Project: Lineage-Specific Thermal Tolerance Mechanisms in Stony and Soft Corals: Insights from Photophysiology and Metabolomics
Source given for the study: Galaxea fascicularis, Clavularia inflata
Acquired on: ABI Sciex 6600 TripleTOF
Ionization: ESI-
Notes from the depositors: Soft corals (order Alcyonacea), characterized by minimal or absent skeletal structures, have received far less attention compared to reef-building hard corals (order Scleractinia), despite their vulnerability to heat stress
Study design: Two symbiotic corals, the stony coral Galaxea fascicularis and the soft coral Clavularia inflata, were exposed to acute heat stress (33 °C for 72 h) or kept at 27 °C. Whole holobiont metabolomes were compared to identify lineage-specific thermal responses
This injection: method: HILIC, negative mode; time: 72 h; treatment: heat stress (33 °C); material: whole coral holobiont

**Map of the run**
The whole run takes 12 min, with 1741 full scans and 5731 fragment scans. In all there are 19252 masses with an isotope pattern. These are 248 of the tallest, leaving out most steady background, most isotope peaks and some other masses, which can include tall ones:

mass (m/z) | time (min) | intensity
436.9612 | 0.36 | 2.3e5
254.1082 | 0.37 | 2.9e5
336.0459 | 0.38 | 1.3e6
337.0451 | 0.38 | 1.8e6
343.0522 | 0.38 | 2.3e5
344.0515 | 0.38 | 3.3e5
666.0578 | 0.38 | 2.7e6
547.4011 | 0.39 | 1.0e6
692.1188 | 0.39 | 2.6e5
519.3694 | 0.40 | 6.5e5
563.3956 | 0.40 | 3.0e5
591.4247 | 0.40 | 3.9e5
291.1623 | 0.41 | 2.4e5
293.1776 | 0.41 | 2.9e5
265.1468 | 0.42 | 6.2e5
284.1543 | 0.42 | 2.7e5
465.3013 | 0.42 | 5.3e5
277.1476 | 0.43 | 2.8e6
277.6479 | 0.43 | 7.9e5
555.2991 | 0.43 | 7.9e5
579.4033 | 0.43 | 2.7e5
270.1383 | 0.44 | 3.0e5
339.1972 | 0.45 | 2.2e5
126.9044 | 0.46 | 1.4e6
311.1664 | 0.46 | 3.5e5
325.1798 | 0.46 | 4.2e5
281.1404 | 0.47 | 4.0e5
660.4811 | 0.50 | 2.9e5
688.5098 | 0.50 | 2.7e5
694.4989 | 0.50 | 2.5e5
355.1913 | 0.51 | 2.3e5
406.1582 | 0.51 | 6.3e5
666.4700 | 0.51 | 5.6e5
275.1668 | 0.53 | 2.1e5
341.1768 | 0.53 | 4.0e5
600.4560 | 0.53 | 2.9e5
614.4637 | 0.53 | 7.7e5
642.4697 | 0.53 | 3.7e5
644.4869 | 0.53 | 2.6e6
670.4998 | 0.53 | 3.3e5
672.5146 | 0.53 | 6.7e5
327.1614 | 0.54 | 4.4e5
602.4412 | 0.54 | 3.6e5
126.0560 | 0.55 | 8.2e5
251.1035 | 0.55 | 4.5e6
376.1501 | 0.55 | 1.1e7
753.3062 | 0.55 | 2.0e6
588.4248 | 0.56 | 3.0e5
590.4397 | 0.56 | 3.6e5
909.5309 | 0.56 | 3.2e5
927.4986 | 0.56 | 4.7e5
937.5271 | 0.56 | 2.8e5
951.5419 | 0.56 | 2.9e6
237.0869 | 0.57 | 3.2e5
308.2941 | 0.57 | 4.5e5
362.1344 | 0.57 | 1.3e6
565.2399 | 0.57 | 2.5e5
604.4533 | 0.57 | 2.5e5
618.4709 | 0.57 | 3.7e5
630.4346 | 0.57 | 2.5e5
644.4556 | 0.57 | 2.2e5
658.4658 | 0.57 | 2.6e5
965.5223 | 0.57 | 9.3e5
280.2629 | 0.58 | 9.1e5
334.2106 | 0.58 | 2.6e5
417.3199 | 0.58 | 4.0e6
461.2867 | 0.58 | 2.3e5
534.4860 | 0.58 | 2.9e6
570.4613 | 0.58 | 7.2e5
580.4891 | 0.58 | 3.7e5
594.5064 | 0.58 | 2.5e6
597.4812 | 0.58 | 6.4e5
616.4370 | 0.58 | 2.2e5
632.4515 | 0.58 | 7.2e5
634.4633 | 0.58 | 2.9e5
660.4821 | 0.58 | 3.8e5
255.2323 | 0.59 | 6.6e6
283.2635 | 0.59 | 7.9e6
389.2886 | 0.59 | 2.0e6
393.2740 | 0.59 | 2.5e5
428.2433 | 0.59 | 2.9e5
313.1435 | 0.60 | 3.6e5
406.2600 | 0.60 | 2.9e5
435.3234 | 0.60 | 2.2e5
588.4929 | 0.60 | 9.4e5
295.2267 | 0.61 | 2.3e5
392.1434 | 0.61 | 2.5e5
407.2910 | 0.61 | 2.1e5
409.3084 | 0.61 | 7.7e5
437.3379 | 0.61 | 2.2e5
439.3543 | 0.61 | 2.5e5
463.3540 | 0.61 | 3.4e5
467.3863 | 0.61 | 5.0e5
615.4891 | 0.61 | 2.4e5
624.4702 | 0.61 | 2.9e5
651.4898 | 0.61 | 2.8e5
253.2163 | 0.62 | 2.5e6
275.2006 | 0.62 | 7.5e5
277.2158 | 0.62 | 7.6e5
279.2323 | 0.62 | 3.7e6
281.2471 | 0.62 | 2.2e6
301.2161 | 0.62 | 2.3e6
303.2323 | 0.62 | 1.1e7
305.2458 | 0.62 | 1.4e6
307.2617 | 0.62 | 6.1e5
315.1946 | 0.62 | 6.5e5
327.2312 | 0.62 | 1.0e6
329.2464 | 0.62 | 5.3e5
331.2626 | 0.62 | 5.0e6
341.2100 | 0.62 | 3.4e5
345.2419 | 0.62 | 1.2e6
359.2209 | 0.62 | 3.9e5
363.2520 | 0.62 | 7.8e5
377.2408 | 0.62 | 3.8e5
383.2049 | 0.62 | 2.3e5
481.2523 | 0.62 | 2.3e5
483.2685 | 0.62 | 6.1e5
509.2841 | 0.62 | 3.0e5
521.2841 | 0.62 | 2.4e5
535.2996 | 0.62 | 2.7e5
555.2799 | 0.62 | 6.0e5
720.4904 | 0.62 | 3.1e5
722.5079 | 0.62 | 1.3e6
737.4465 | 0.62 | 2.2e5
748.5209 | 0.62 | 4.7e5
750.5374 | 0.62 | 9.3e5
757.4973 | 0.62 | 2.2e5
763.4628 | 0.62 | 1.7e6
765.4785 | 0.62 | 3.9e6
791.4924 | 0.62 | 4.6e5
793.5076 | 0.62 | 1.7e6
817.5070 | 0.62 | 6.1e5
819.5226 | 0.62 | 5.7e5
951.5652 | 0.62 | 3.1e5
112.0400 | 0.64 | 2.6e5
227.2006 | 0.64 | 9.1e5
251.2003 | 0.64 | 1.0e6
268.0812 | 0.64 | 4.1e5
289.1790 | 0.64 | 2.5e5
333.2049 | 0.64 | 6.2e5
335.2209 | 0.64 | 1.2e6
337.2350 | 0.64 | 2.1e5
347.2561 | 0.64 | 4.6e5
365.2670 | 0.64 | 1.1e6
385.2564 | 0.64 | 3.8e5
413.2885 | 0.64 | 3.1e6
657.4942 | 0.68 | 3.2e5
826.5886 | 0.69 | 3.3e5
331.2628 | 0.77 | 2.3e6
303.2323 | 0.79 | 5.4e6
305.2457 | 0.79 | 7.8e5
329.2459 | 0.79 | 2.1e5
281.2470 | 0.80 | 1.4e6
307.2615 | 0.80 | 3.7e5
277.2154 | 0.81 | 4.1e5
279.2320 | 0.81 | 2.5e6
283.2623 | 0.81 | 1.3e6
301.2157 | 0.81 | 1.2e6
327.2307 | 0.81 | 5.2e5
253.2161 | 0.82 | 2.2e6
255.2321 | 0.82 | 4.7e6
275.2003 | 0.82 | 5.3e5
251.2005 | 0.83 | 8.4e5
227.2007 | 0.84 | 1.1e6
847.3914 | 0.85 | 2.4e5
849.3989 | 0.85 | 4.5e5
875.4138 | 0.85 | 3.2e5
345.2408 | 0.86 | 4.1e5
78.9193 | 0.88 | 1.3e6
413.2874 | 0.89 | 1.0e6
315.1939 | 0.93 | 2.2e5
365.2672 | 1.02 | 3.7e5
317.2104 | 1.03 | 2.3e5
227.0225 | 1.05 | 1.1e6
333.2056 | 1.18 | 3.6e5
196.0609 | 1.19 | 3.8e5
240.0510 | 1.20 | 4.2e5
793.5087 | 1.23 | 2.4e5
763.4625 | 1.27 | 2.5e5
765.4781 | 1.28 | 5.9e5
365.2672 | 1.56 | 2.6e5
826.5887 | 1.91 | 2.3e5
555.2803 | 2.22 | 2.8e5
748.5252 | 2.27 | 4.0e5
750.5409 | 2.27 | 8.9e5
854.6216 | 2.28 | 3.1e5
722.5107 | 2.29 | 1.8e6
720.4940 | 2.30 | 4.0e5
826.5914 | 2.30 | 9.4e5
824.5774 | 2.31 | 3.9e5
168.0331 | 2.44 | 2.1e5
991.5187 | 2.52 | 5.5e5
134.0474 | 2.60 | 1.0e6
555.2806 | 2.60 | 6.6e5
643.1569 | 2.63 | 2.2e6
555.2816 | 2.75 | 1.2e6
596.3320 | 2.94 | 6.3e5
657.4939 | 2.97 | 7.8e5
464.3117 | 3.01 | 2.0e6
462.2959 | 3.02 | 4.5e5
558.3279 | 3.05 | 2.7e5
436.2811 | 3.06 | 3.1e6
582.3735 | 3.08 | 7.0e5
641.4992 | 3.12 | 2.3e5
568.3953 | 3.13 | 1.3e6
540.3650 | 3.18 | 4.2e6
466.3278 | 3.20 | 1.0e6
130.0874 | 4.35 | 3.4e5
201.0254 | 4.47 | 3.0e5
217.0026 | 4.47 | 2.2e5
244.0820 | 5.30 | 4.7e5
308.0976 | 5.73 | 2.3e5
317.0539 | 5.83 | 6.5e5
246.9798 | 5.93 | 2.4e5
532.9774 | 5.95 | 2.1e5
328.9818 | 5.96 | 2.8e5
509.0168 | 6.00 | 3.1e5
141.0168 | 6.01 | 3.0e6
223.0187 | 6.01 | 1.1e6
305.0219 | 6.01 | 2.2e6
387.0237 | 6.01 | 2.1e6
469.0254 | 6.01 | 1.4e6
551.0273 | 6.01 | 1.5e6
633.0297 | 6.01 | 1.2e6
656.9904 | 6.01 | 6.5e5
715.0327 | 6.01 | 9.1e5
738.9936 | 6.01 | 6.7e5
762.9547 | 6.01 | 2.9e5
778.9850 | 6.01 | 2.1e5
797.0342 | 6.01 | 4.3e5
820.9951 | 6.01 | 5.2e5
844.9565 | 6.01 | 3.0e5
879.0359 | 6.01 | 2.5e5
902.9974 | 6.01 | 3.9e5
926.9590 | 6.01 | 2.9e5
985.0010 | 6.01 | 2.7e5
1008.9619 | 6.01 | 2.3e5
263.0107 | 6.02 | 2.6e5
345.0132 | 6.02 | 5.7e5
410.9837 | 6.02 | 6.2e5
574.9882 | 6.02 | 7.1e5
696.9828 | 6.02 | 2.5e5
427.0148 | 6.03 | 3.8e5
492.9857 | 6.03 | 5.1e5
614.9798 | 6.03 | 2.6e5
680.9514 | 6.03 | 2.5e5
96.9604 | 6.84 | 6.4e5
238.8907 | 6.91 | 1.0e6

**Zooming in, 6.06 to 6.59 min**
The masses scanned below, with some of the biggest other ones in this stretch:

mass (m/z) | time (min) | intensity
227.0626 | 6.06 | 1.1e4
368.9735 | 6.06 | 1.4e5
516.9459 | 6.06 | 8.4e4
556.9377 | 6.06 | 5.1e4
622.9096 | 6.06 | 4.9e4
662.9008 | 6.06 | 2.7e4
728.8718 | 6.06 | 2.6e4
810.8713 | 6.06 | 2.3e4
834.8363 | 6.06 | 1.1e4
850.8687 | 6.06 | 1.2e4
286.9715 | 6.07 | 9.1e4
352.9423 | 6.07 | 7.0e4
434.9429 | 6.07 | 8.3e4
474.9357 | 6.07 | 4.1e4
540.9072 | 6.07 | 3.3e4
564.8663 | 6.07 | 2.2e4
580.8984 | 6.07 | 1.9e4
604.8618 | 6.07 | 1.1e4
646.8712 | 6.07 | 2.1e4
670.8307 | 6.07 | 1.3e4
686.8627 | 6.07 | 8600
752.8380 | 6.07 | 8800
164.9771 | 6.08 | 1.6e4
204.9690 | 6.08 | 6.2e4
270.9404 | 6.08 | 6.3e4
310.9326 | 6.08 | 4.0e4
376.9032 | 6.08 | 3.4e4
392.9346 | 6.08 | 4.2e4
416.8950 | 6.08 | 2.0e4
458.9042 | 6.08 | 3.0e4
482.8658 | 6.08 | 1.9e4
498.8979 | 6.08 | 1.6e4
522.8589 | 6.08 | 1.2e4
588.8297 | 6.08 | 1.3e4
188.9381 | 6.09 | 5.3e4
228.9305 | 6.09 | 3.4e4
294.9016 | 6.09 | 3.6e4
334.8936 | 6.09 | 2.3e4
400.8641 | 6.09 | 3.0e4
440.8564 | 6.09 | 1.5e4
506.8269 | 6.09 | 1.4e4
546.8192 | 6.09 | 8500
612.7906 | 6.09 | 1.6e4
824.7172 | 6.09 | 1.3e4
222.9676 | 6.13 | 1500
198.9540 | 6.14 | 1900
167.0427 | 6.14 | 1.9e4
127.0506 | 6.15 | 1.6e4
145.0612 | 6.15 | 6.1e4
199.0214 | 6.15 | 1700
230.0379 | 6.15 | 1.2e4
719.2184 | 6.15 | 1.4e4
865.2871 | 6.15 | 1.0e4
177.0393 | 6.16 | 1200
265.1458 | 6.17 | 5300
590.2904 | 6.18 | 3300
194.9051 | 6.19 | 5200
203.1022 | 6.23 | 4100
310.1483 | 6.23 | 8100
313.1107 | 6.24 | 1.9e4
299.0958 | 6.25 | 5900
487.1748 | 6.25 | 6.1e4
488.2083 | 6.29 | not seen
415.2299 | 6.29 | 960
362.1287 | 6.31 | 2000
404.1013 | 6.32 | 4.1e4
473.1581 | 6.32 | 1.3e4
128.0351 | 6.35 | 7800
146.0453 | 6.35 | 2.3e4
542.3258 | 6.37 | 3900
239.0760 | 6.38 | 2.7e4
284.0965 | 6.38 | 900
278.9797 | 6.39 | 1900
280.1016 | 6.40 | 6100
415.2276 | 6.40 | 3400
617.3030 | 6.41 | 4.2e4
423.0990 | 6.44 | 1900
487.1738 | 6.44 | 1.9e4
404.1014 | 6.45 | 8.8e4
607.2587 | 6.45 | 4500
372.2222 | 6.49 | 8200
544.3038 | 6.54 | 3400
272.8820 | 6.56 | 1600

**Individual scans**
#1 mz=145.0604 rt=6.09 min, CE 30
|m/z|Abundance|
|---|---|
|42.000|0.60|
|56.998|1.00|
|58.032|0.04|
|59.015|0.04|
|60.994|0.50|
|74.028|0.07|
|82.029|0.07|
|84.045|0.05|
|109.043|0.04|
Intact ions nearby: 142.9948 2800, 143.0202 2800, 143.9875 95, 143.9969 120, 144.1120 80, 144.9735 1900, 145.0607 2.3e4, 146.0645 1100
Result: Ion formula C5H9N2O3-; adduct and structure open. Likely class: Carboxylic acids and derivatives.

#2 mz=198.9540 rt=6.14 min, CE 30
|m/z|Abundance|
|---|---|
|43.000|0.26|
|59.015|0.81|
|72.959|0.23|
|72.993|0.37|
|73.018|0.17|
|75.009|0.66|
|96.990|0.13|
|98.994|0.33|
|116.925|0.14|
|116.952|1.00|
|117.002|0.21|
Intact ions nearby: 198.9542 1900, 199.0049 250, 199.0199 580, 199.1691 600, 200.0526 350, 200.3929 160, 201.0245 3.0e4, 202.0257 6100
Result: Fragments with one fitting formula: 75.009 C2H3O3-, 72.993 C2HO3-.

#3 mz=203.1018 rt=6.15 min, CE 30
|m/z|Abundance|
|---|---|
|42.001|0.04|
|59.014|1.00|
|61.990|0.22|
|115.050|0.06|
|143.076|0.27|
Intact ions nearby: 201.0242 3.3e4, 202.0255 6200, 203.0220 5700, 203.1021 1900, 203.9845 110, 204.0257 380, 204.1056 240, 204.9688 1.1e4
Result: Ion formula probably C8H15N2O4-. The spectrum may be mixed.

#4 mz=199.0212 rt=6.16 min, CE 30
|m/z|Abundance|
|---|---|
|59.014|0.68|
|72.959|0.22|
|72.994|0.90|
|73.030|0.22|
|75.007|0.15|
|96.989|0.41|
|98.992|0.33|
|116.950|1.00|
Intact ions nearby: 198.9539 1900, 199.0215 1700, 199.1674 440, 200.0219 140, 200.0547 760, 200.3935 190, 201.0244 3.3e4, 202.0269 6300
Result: Fragments with one fitting formula: 75.007 C2H3O3-, 73.030 C3H5O2-, 72.994 C2HO3-, 59.014 C2H3O2-. The spectrum may be mixed.

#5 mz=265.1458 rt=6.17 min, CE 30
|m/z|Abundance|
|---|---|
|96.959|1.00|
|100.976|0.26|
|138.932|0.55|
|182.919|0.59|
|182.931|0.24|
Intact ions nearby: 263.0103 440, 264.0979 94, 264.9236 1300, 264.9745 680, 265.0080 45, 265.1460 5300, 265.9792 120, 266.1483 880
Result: C12H25O4S-; most likely C12H26O4S as [M-H]-. No structure assigned.

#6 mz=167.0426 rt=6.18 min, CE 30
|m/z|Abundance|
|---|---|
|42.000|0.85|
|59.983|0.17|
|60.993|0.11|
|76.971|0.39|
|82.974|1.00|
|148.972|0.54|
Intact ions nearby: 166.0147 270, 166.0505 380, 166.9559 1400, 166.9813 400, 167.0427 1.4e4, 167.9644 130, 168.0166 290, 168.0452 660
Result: Appears at about the same time as scan 1, and the two masses fit one molecule, C5H10N2O3, as [M-H]- there and [M+Na-2H]- here. So this ion is probably C5H8N2NaO3-.

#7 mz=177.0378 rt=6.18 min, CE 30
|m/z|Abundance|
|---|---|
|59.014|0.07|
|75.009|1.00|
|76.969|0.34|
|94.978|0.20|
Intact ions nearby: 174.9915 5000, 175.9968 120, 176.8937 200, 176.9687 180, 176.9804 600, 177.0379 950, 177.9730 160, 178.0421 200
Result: Unassigned. The spectrum may be mixed.

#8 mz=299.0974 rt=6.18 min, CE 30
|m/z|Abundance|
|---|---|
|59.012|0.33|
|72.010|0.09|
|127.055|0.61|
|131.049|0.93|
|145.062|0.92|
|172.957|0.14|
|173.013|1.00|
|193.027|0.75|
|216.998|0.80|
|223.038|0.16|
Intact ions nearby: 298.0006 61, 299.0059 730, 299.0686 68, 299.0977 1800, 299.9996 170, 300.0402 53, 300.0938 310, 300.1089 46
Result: Ion formula probably C10H19O10-. This ion alone may not settle the call. Much of the strong signal is not assigned to this ion.

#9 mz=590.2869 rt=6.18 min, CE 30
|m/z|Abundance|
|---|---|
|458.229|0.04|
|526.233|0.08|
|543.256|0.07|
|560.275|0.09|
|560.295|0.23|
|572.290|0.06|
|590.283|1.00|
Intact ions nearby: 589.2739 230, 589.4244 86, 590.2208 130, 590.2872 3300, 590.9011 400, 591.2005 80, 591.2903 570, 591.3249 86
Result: Neutral losses: CH2O to 560.275. Formula candidates: C38H40NO5-, score 0.14.

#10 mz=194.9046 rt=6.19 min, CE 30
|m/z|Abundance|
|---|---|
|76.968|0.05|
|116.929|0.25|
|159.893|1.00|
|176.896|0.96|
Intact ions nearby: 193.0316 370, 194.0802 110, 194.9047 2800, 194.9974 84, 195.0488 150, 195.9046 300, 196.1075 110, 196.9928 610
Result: Reads as inorganic or metal-containing ion.

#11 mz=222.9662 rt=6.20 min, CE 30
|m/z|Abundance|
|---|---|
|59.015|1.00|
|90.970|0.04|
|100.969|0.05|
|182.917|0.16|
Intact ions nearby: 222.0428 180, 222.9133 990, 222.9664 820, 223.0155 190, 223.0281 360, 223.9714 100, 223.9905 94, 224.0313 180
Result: Fragments with one fitting formula: 59.015 C2H3O2-. Formula candidates: C6H5Cl2N2O3-, score 0.09. The spectrum may be mixed.

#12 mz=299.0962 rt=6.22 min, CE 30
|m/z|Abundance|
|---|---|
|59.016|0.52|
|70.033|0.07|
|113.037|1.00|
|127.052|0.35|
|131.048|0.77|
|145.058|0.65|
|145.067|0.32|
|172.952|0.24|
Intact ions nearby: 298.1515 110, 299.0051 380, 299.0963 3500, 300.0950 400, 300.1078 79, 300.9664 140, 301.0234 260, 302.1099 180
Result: Ion formula probably C10H19O10-. This ion alone may not settle the call. Much of the strong signal is not assigned to this ion.

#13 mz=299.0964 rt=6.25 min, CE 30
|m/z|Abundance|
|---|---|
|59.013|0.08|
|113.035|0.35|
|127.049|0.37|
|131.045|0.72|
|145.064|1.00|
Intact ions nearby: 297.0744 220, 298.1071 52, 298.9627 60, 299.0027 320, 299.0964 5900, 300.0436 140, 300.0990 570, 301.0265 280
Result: Ion formula probably C10H19O10-. This ion alone may not settle the call. Much of the strong signal is not assigned to this ion.

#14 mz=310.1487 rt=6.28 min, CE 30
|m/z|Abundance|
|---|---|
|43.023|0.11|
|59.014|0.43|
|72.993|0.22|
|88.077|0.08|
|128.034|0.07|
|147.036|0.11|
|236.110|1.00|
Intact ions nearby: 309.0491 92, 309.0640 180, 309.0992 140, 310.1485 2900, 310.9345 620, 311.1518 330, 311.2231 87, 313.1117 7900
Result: Fragments with one fitting formula: 88.077 C4H10NO-, 72.993 C2HO3-, 59.014 C2H3O2-. Formula candidates: C16H24NO3S-, score 0.30.

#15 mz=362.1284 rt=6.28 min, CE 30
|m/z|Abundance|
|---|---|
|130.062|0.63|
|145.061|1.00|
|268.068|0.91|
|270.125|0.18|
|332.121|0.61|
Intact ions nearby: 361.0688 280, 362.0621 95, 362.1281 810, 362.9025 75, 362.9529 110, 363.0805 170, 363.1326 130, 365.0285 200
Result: Neutral losses: CH2O to 332.121.

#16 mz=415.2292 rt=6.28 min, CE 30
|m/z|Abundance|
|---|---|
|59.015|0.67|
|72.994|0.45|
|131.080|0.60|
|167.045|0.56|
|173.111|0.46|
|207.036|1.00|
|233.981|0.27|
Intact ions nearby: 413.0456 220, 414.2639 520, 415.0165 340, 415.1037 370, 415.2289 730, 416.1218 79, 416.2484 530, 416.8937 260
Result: C17H31N6O6-; most likely C17H32N6O6 as [M-H]-. No structure assigned. Likely class: Polypeptides. This scan alone may not settle the call. The spectrum may be mixed.

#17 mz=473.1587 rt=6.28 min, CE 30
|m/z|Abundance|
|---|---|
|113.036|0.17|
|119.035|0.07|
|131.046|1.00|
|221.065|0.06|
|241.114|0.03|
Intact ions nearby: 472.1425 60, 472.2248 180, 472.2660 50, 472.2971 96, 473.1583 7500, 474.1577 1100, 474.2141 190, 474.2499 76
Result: Formula candidates: C20H29N2O9S-, score 0.09.

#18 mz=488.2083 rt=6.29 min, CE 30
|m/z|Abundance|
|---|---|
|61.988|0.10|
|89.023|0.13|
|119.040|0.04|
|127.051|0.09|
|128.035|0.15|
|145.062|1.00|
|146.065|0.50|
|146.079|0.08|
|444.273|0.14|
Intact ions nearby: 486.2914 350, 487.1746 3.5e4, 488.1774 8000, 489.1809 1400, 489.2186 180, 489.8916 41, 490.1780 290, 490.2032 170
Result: Fragments with one fitting formula: 128.035 C5H6NO3-, 89.023 C3H5O3-.

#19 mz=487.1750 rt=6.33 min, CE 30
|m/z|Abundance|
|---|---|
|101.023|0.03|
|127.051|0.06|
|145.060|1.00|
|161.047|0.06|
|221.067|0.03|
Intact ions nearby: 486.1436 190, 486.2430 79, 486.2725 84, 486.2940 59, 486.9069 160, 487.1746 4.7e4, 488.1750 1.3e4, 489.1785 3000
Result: Fragments with one fitting formula: 145.060 C5H9N2O3-. Formula candidates: C17H31N2O14-, score 0.10.

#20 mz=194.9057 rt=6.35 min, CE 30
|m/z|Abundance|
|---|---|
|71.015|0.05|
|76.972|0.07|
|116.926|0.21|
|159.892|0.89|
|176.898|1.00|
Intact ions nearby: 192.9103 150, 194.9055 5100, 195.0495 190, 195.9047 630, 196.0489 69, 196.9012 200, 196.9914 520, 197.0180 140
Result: Reads as inorganic or metal-containing ion.

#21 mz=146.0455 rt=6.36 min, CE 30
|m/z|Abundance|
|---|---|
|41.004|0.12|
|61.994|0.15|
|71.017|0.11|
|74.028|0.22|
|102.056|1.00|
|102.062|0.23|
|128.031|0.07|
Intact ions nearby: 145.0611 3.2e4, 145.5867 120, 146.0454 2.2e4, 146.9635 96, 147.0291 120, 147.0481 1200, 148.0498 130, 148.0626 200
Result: Neutral losses: CO2 to 102.056. Likely glutamic acid, NC(CCC(=O)O)C(=O)O (C5H9NO4, [M-H]-). Likely class: Carboxylic acids and derivatives. This scan alone may not settle the call.
Chance of each structure for C5H9NO4 [M-H]-:
glutamic acid, NC(CCC(=O)O)C(=O)O: 0.84
none of these: 0.16

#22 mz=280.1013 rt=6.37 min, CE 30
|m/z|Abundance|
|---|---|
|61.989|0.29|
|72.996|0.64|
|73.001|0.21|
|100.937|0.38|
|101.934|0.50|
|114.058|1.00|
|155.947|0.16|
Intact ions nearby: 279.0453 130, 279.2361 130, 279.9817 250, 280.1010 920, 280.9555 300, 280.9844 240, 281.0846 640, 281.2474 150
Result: Ion formula C10H18NO8-; adduct and structure open. This scan alone may not settle the call. Much of the strong signal is not assigned to this ion.

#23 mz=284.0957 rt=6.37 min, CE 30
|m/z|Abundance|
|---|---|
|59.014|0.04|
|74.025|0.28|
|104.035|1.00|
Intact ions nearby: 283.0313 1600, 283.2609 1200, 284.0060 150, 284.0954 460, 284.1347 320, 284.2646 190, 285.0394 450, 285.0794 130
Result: Neutral losses: C6H12O6 to 104.035. Assigned ions: 104.035 C3H6NO3-, 74.025 C2H4NO2-, 59.014 C2H3O2-. C9H18NO9-; most likely C9H19NO9 as [M-H]-. No structure assigned. Likely class: Carboxylic acids and derivatives. The spectrum may be mixed.
Chance of each structure:
NC(CO)C(=O)OC(O)C(O)C(O)C(O)C(O)CO as [M-H]- (in silico): 0.16
NC(CO)C(=O)OCC(O)C(O)C(O)CO as [M+HCOO]-: 0.07
none of these: 0.77

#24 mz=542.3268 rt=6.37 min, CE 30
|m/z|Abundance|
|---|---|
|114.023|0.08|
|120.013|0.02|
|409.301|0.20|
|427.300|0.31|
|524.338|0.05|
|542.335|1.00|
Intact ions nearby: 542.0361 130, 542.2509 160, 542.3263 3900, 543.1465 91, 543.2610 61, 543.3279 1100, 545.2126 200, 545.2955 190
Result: Formula candidates: C28H49NO7P-, score 0.12.

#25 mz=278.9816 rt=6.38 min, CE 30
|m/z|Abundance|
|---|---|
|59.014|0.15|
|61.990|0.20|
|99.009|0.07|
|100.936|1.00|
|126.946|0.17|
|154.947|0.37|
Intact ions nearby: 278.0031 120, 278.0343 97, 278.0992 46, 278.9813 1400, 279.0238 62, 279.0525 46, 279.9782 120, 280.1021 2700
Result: Reads as inorganic or metal-containing ion.

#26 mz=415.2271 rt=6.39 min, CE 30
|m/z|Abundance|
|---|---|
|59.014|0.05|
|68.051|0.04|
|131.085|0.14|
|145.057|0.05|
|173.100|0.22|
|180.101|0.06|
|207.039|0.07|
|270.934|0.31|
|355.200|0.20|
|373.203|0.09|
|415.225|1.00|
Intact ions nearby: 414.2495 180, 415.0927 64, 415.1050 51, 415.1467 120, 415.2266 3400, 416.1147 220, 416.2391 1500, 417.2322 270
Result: Fragments with one fitting formula: 68.051 C4H6N-, 59.014 C2H3O2-.

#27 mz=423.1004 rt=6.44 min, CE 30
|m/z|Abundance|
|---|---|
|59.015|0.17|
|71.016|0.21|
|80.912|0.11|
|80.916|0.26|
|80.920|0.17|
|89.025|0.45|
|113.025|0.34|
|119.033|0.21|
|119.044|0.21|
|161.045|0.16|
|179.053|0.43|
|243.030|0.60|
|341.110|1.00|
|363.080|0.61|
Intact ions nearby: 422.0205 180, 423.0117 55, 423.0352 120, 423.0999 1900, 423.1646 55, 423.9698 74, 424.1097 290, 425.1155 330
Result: Neutral losses: C2H4O2 to 363.080. Fragments with one fitting formula: 113.025 C5H5O3-, 59.015 C2H3O2-. Commonly read as 113.025 (hexuronic acid or hexose fragment), though other structures fit.

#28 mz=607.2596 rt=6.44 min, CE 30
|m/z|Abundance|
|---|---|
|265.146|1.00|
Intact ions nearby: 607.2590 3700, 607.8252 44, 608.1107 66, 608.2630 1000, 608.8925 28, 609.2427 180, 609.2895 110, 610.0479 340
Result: Ion formula probably C27H43O15-.

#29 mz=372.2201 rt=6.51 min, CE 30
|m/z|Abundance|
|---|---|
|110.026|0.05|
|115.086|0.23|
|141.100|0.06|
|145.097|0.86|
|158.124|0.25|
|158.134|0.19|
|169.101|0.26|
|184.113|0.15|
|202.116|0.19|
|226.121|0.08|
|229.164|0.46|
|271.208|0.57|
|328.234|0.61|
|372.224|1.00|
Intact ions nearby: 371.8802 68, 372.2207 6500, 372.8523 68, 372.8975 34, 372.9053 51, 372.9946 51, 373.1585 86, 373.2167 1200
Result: C16H30N5O5-; most likely C16H31N5O5 as [M-H]-. No structure assigned. Likely class: Polypeptides.
Chance of each structure for C16H31N5O5 [M-H]-:
CC(NC(=O)C(N)C(C)C)C(=O)NCC(=O)NC(CCCCN)C(=O)O (in silico): 0.15
none of these: 0.85

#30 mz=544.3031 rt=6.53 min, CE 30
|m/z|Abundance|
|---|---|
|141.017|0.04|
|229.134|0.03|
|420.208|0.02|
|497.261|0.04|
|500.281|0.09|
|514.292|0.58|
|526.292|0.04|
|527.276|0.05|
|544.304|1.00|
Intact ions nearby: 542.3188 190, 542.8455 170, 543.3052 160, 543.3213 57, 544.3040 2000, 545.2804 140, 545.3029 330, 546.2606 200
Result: Neutral losses: CH2O to 514.292. Formula candidates: C26H46N3O7S-, score 0.48; C29H42N3O7-, score 0.13.

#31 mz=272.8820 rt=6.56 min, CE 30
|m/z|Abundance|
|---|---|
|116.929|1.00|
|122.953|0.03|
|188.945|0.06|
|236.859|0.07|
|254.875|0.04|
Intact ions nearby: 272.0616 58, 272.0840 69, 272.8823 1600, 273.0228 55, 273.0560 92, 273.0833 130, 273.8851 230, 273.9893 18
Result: Reads as inorganic or metal-containing ion. This scan alone may not settle the call.

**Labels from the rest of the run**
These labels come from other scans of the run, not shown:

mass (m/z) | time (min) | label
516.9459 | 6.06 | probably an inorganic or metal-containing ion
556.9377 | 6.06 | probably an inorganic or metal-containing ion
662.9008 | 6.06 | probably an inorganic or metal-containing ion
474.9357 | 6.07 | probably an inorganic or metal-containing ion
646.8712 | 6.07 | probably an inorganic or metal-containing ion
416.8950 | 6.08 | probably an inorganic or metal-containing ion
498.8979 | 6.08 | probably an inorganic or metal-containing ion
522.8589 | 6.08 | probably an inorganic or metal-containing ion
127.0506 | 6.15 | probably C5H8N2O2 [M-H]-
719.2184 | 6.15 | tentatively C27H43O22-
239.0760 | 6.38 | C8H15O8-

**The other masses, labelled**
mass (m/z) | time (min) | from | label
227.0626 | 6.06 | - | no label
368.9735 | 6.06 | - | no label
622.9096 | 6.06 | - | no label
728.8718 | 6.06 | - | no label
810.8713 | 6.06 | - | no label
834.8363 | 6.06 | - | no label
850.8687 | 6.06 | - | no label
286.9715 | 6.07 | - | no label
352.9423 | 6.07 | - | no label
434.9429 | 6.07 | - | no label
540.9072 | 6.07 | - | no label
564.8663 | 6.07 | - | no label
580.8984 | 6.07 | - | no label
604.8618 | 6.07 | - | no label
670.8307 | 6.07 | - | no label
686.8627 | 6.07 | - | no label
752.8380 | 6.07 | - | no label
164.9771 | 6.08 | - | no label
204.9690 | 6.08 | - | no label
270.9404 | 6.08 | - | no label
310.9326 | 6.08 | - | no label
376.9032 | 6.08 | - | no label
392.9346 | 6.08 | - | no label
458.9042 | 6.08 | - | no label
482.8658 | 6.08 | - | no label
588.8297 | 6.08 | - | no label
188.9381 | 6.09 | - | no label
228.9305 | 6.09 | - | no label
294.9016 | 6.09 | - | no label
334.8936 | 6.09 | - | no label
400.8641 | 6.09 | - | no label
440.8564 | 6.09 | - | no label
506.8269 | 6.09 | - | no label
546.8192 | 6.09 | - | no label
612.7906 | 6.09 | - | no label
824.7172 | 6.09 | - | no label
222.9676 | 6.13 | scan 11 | no label
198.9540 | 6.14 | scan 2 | no label
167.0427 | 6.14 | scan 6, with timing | probably [M+Na-2H]- of the molecule that gives 145.0612 (C5H10N2O3)
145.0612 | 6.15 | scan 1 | C5H9N2O3-, which with 167.0427 and 313.1107 fits [M-H]- of C5H10N2O3
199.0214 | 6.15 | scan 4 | no label
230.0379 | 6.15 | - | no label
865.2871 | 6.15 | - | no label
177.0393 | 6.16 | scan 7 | no label
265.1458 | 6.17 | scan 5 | probably C12H26O4S [M-H]-
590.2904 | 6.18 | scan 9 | no label
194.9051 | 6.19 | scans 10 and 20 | probably an inorganic or metal-containing ion
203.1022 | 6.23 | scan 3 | tentatively C8H15N2O4- (the spectrum may be mixed)
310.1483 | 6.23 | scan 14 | no label
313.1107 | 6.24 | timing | probably [2M+Na-2H]- of the molecule that gives 145.0612 (C5H10N2O3)
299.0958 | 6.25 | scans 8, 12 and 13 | tentatively C10H19O10- (the spectrum may be mixed)
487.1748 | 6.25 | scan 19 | no label
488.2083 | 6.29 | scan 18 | no label
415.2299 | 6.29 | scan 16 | probably C17H32N6O6 [M-H]- (the spectrum may be mixed)
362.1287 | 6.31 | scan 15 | no label
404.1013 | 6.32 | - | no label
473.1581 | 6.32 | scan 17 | no label
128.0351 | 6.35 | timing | probably [M-H-H2O]- of the molecule that gives 146.0453 (likely glutamic acid)
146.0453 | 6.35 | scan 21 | likely glutamic acid, C5H9NO4 [M-H]-
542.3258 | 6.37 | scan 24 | no label
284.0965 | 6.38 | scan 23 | probably C9H19NO9 [M-H]- (the spectrum may be mixed)
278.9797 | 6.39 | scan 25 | probably an inorganic or metal-containing ion
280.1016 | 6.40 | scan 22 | probably C10H18NO8- (the spectrum may be mixed)
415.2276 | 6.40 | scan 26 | no label
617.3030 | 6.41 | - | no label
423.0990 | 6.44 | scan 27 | no label
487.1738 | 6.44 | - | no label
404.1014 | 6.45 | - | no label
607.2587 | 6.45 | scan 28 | tentatively C27H43O15-
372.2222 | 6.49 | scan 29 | probably C16H31N5O5 [M-H]-
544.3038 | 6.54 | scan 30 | no label
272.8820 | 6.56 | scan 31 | probably an inorganic or metal-containing ion

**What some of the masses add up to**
- At 6.15 min, 3 masses probably come from one molecule, C5H10N2O3: 145.0612 [M-H]-, 167.0427 [M+Na-2H]- and 313.1107 [2M+Na-2H]-.
- At 6.35 min, 2 masses probably come from one molecule, likely glutamic acid (C5H9NO4): 146.0453 [M-H]- and 128.0351 [M-H-H2O]-.